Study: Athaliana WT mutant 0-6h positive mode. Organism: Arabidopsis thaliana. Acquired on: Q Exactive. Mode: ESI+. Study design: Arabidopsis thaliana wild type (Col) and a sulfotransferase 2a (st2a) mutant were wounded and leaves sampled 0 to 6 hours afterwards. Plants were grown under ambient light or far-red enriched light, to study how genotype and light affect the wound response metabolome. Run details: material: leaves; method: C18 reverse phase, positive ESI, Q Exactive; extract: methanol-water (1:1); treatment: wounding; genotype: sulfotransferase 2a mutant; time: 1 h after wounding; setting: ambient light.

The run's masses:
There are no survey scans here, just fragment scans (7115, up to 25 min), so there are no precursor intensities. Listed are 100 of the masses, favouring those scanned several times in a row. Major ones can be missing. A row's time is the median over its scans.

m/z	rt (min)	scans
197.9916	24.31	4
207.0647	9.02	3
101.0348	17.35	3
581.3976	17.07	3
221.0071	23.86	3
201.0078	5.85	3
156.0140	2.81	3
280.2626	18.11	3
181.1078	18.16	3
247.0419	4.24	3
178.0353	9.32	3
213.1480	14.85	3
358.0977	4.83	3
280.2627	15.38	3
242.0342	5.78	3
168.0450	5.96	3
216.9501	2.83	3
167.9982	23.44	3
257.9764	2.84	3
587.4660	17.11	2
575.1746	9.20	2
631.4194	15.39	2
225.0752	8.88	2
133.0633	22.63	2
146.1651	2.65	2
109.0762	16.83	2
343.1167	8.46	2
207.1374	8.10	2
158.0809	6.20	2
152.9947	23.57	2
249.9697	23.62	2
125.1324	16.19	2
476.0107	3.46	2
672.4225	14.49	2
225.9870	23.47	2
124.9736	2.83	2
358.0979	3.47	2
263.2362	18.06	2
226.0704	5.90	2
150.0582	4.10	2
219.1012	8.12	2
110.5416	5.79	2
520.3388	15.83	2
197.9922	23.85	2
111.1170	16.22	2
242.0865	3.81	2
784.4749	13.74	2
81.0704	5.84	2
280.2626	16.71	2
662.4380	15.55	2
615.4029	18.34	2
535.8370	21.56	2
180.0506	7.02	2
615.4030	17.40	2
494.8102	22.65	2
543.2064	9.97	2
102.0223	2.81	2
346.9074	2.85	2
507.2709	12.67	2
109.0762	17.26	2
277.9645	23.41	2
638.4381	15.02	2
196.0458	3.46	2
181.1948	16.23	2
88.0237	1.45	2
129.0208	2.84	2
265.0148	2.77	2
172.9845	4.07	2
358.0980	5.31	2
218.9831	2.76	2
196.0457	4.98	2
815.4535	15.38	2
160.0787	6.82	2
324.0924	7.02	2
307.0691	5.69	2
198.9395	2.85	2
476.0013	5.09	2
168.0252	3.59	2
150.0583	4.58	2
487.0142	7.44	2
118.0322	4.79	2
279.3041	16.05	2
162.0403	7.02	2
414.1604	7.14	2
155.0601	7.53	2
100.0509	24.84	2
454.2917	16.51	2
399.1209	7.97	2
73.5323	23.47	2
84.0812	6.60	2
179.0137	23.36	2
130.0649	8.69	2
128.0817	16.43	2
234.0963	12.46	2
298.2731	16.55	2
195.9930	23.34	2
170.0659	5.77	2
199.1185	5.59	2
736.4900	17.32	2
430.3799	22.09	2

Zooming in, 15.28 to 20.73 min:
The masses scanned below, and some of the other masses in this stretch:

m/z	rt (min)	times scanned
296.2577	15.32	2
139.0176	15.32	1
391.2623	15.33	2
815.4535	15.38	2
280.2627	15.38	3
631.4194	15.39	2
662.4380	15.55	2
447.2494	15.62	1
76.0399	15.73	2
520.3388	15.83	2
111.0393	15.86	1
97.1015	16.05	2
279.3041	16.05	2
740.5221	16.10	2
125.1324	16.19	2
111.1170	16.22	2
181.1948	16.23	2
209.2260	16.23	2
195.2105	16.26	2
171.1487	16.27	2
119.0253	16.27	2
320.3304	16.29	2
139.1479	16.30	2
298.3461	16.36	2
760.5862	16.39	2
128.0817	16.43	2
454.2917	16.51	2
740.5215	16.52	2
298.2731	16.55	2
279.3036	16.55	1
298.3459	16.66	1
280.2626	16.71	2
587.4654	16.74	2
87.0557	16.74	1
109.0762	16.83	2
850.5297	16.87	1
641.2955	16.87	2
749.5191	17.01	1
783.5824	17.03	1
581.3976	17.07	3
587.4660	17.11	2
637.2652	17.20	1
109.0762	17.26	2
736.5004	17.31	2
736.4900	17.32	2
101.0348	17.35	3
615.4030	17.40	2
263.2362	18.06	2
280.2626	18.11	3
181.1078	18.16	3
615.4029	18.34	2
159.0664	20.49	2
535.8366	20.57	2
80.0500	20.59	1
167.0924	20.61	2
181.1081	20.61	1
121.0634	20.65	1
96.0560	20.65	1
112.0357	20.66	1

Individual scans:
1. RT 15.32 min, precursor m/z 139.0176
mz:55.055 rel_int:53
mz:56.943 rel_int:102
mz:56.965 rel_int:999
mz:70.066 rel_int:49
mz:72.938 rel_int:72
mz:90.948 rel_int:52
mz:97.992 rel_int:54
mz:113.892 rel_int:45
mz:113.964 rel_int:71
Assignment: Likely inorganic or metal-containing ion.

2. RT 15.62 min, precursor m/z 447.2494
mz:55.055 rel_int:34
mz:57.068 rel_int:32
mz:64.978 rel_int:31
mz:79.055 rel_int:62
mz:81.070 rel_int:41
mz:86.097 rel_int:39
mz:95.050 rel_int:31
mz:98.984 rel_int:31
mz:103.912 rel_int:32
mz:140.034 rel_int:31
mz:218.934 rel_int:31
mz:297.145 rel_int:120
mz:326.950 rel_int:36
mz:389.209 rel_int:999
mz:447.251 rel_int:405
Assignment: Small ions: 79.055 C6H7+. Ranked ion formulas (unconfirmed): C24H35N2O6+ 0.10.

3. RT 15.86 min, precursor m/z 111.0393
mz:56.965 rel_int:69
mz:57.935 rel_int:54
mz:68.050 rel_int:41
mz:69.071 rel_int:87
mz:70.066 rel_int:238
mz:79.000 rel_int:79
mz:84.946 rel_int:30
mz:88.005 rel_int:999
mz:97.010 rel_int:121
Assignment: Unassigned.

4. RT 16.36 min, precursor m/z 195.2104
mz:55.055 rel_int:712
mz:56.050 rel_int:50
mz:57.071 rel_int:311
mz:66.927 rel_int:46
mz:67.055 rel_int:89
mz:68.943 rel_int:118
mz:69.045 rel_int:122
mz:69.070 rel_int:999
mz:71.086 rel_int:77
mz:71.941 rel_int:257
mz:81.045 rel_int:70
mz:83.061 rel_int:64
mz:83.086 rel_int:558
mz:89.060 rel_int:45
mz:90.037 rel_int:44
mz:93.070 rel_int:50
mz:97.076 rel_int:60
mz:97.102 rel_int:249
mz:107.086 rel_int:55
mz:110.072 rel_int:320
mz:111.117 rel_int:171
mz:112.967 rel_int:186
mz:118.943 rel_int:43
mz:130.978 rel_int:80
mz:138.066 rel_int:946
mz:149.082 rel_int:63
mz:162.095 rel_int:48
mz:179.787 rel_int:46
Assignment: Best ion formula, uncertain: C14H27+.
Annotated peaks: 55.055 = C4H7+; 57.071 = C4H9+; 67.055 = C5H7+; 69.070 = C5H9+; 71.086 = C5H11+; 83.086 = C6H11+; 97.102 = C7H13+; 111.117 = C8H15+

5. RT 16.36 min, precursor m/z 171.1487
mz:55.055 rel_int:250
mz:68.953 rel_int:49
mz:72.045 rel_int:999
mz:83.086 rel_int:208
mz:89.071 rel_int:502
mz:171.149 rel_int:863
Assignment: C9H19N2O+; most likely C9H18N2O as [M+H]+. No structure assigned.
Annotated peaks: 55.055 = C4H7+; 72.045 = C3H6NO+; 83.086 = C6H11+; 89.071 = C3H9N2O+; 171.149 = C9H19N2O+ (precursor)
Possible structures for C9H18N2O [M+H]+ (probability): 3-Cyclohexyl-1,1-dimethylurea, CN(C)C(=O)NC1CCCCC1: 28%; none of these: 72%

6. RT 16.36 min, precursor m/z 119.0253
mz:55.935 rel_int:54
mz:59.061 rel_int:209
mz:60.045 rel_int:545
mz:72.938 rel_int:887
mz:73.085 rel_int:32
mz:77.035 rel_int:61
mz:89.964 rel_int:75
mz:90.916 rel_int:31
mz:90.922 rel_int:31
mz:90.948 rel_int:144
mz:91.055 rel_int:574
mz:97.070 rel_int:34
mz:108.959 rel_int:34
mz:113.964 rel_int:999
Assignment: Unknown.

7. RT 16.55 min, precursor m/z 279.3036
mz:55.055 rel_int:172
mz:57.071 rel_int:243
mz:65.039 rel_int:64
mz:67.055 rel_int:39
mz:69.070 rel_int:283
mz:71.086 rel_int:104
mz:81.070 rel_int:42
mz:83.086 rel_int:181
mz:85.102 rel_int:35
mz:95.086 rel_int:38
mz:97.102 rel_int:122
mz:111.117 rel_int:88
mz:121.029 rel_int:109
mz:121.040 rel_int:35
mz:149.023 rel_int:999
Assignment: Composition C20H39+; not identified further. Much of the strong signal is not assigned to this ion.

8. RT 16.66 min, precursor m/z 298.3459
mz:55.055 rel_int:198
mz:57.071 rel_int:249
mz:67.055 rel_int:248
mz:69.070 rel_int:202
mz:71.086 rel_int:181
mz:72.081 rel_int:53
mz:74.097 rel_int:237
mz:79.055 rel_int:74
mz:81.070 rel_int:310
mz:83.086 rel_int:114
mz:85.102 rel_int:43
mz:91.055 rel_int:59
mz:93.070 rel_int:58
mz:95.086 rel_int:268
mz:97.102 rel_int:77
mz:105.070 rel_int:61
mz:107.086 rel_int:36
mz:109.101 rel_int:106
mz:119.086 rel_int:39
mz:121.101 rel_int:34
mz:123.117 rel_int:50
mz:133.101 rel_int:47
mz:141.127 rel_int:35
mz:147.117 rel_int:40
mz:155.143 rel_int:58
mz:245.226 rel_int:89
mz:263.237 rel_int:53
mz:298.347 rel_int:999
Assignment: Composition C20H44N+; not identified further.

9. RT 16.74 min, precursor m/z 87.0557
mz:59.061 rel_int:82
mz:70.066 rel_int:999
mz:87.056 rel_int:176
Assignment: Small ions: 59.061 C2H7N2+.

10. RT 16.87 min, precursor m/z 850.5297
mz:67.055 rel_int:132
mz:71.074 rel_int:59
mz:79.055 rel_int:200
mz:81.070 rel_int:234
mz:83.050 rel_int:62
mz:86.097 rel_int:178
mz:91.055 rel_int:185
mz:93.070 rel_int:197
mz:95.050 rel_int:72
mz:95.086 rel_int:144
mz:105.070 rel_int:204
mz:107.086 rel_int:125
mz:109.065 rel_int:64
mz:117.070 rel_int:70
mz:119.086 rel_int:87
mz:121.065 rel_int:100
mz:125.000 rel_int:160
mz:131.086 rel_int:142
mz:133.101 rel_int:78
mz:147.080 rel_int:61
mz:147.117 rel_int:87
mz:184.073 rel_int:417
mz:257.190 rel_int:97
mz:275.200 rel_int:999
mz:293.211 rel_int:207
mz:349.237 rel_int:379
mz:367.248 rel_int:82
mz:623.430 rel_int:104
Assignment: Small ions: 147.117 C11H15+, 133.101 C10H13+, 131.086 C10H11+, 121.065 C8H9O+, 119.086 C9H11+, 117.070 C9H9+, 109.065 C7H9O+, 107.086 C8H11+, 105.070 C8H9+, 95.086 C7H11+, 95.050 C6H7O+, 93.070 C7H9+, 91.055 C7H7+, 86.097 C5H12N+, 83.050 C5H7O+, 81.070 C6H9+, 79.055 C6H7+, 67.055 C5H7+.

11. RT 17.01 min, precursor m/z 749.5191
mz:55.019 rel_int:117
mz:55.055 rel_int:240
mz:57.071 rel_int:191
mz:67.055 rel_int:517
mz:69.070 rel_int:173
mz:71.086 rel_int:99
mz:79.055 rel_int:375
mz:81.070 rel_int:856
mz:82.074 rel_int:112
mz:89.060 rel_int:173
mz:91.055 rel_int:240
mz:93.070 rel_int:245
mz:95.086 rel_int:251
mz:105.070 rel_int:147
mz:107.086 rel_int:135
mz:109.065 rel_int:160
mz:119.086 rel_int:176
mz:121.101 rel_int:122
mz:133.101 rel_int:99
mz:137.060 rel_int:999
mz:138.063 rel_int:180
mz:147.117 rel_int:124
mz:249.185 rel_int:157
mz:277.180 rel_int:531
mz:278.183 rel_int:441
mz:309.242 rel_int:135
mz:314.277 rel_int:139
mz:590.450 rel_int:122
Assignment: Small ions: 147.117 C11H15+, 133.101 C10H13+, 121.101 C9H13+, 119.086 C9H11+, 109.065 C7H9O+, 107.086 C8H11+, 105.070 C8H9+, 95.086 C7H11+, 93.070 C7H9+, 91.055 C7H7+, 89.060 C4H9O2+, 81.070 C6H9+, 79.055 C6H7+, 71.086 C5H11+, 69.070 C5H9+, 67.055 C5H7+, 57.071 C4H9+, 55.055 C4H7+, 55.019 C3H3O+.

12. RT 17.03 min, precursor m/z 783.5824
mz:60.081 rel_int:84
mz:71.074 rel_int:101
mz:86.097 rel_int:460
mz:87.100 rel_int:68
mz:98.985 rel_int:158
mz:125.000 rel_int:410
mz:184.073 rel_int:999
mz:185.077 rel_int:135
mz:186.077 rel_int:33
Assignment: Small ions: 86.097 C5H12N+, 60.081 C3H10N+.

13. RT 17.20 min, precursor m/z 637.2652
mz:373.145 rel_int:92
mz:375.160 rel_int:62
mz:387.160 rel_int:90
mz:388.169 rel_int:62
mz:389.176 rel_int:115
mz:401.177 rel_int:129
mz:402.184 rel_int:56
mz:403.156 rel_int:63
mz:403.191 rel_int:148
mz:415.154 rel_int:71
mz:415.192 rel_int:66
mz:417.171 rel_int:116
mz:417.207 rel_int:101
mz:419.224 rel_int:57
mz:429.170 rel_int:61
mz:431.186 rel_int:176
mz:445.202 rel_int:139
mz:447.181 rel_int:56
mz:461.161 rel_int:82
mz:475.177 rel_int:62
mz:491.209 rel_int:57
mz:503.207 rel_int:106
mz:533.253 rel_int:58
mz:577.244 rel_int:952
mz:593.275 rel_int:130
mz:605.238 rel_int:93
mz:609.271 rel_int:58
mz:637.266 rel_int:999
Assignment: C36H37N4O7+; most likely C36H36N4O7 as [M+H]+. No structure assigned. Class: Tetrapyrroles and derivatives.
Annotated peaks: 387.160 = C25H23O4+; 403.191 = C26H27O4+; 415.154 = C26H23O5+; 429.170 = C27H25O5+; 431.186 = C27H27O5+; 577.244 = C34H33N4O5+; 609.271 = C35H37N4O6+; 637.266 = C36H37N4O7+ (precursor)

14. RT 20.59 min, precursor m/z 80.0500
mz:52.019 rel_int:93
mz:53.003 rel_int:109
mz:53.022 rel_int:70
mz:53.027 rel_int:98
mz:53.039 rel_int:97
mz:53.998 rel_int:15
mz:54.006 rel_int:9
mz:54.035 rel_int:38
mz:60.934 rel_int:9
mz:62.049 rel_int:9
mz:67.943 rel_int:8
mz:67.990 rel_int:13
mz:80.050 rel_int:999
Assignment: Mass differences fit HCN to 53.039, C2H4 to 52.019. Small ions: 54.035 C3H4N+, 53.039 C4H5+, 52.019 C3H2N+.

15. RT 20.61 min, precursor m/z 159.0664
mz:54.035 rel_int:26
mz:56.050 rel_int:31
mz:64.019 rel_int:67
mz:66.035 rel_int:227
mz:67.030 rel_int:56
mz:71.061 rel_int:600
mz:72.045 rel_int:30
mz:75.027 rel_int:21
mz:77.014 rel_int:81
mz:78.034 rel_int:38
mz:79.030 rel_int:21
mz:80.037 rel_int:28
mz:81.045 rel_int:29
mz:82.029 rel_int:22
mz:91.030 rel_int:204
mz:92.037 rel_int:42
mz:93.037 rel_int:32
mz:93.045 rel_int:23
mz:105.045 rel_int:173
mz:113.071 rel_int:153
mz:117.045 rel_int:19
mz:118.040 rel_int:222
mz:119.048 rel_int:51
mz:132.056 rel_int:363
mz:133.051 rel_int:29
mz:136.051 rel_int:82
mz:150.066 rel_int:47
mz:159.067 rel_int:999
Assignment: Composition C8H7N4+; not identified further.
Annotated peaks: 54.035 = C3H4N+; 64.019 = C4H2N+; 66.035 = C4H4N+; 67.030 = C3H3N2+; 77.014 = C4HN2+; 78.034 = C5H4N+; 81.045 = C4H5N2+; 91.030 = C5H3N2+; 105.045 = C6H5N2+; 118.040 = C6H4N3+; 132.056 = C7H6N3+; 133.051 = C6H5N4+; 159.067 = C8H7N4+ (precursor)

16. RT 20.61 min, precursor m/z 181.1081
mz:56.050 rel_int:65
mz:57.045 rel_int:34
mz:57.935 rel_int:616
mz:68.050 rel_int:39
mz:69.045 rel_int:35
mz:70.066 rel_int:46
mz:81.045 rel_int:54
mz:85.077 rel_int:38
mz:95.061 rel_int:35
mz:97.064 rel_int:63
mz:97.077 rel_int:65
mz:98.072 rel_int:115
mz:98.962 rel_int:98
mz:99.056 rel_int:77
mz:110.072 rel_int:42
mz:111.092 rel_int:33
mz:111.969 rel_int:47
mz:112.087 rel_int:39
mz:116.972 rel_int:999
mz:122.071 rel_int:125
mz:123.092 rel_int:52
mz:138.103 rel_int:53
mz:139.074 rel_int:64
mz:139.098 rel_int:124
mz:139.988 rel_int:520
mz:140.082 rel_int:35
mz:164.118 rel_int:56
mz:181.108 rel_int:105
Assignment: Best ion formula, uncertain: C8H13N4O+. This ion alone may not settle the call. Much of the strong signal is not assigned to this ion.

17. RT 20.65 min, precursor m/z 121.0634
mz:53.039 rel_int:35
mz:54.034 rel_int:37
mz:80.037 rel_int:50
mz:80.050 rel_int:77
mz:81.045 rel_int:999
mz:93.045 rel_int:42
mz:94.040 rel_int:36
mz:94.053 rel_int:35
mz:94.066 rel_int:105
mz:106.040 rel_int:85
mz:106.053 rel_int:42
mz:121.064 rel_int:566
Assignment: Small ions: 106.040 C5H4N3+, 81.045 C4H5N2+, 80.050 C5H6N+.

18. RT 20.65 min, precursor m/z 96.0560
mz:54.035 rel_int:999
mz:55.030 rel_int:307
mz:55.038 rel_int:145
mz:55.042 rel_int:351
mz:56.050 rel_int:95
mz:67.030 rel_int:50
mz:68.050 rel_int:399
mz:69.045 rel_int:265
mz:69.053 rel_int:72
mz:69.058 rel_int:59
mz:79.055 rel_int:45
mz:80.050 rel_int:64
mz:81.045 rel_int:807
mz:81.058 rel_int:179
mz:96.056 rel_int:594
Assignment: Best ion formula, uncertain: C4H6N3+.
Annotated peaks: 54.035 = C3H4N+; 55.030 = C2H3N2+; 56.050 = C3H6N+; 67.030 = C3H3N2+; 69.045 = C3H5N2+; 96.056 = C4H6N3+ (precursor)
Possible structures for C4H5N3 [M+H]+ (probability): 2-aminopyrimidine, Nc1ncccn1: 14%; none of these: 86%

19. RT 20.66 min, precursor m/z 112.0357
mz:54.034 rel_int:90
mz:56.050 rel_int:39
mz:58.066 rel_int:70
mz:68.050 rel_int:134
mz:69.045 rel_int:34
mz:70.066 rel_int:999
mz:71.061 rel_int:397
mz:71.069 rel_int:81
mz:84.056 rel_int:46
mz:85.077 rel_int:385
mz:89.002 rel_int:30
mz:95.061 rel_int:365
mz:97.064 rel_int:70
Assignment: Not annotated.

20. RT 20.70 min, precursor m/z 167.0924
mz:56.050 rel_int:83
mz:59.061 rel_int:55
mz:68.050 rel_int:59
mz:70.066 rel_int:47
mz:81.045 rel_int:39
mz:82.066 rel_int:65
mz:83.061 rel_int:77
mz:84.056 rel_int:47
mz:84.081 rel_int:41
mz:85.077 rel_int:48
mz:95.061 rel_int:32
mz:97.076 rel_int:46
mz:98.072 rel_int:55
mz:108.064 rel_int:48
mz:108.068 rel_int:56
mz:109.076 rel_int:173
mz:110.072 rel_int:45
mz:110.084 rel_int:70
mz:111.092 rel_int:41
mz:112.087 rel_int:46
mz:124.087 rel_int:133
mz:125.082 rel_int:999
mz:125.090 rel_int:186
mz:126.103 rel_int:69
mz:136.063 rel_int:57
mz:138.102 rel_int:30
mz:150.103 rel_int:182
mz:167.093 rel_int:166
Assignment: C7H11N4O+; most likely C7H10N4O as [M+H]+. No structure assigned. Class: Organonitrogen compounds.
Annotated peaks: 56.050 = C3H6N+; 59.061 = C2H7N2+; 68.050 = C4H6N+; 70.066 = C4H8N+; 82.066 = C5H8N+; 83.061 = C4H7N2+; 84.056 = C3H6N3+; 84.081 = C5H10N+; 85.077 = C4H9N2+; 97.076 = C5H9N2+; 98.072 = C4H8N3+; 109.076 = C6H9N2+; 110.072 = C5H8N3+; 111.092 = C6H11N2+; 112.087 = C5H10N3+; 124.087 = C6H10N3+; 125.082 = C5H9N4+; 167.093 = C7H11N4O+ (precursor)
Possible structures for C7H10N4O [M+H]+ (probability): CC(=O)Nc1nc(C)nc(C)n1 (in silico): 9%; CC(=O)Nc1nnc(C)c(C)n1 (in silico): 5%; N-(4-amino-2-methylpyrimidin-5-yl)acetamide, CC(=O)Nc1cnc(C)nc1N: 4%; none of these: 82%

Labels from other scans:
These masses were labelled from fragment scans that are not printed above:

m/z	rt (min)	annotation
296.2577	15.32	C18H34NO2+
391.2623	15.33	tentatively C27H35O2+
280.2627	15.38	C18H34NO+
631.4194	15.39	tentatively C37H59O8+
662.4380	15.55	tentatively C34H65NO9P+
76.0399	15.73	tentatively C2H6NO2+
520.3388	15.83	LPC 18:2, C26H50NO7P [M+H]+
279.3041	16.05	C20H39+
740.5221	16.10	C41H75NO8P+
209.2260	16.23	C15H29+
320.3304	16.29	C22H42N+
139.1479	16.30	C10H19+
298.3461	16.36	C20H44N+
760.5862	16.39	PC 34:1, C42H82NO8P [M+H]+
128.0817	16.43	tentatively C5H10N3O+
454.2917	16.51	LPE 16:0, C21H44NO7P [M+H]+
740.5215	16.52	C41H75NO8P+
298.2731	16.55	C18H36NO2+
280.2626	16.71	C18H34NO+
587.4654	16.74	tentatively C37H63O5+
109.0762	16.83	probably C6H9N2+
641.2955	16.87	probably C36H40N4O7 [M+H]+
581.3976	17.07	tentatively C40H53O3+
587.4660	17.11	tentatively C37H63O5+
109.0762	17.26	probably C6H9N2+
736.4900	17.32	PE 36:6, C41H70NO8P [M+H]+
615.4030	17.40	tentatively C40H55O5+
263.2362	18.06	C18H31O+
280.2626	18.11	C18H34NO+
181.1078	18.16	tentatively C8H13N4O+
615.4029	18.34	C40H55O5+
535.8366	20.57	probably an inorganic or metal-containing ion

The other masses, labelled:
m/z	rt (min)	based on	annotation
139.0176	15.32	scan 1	probably an inorganic or metal-containing ion
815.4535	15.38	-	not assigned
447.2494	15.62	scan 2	not assigned
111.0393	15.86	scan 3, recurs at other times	not assigned (perhaps background, or a peak's tail)
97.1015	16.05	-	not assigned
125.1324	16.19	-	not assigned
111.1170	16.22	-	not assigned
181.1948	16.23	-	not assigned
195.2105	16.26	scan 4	tentatively C14H27+
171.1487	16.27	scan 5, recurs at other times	probably C9H18N2O [M+H]+ (perhaps background, or a peak's tail)
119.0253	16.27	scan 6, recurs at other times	not assigned (perhaps background, or a peak's tail)
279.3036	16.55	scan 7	probably C20H39+ (the spectrum may be mixed)
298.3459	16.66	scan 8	probably C20H44N+
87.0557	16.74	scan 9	not assigned
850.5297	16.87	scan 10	not assigned
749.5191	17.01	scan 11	not assigned
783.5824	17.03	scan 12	not assigned
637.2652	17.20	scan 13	probably C36H36N4O7 [M+H]+
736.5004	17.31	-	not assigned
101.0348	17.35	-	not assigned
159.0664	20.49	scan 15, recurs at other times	C8H7N4+ (perhaps background, or a peak's tail)
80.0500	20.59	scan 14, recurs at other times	not assigned (perhaps background, or a peak's tail)
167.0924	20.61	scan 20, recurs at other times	probably C7H10N4O [M+H]+ (perhaps background, or a peak's tail)
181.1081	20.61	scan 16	tentatively C8H13N4O+ (the spectrum may be mixed)
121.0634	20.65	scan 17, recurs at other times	not assigned (perhaps background, or a peak's tail)
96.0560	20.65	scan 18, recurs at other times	tentatively C4H6N3+ (perhaps background, or a peak's tail)
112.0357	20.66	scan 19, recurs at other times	not assigned (perhaps background, or a peak's tail)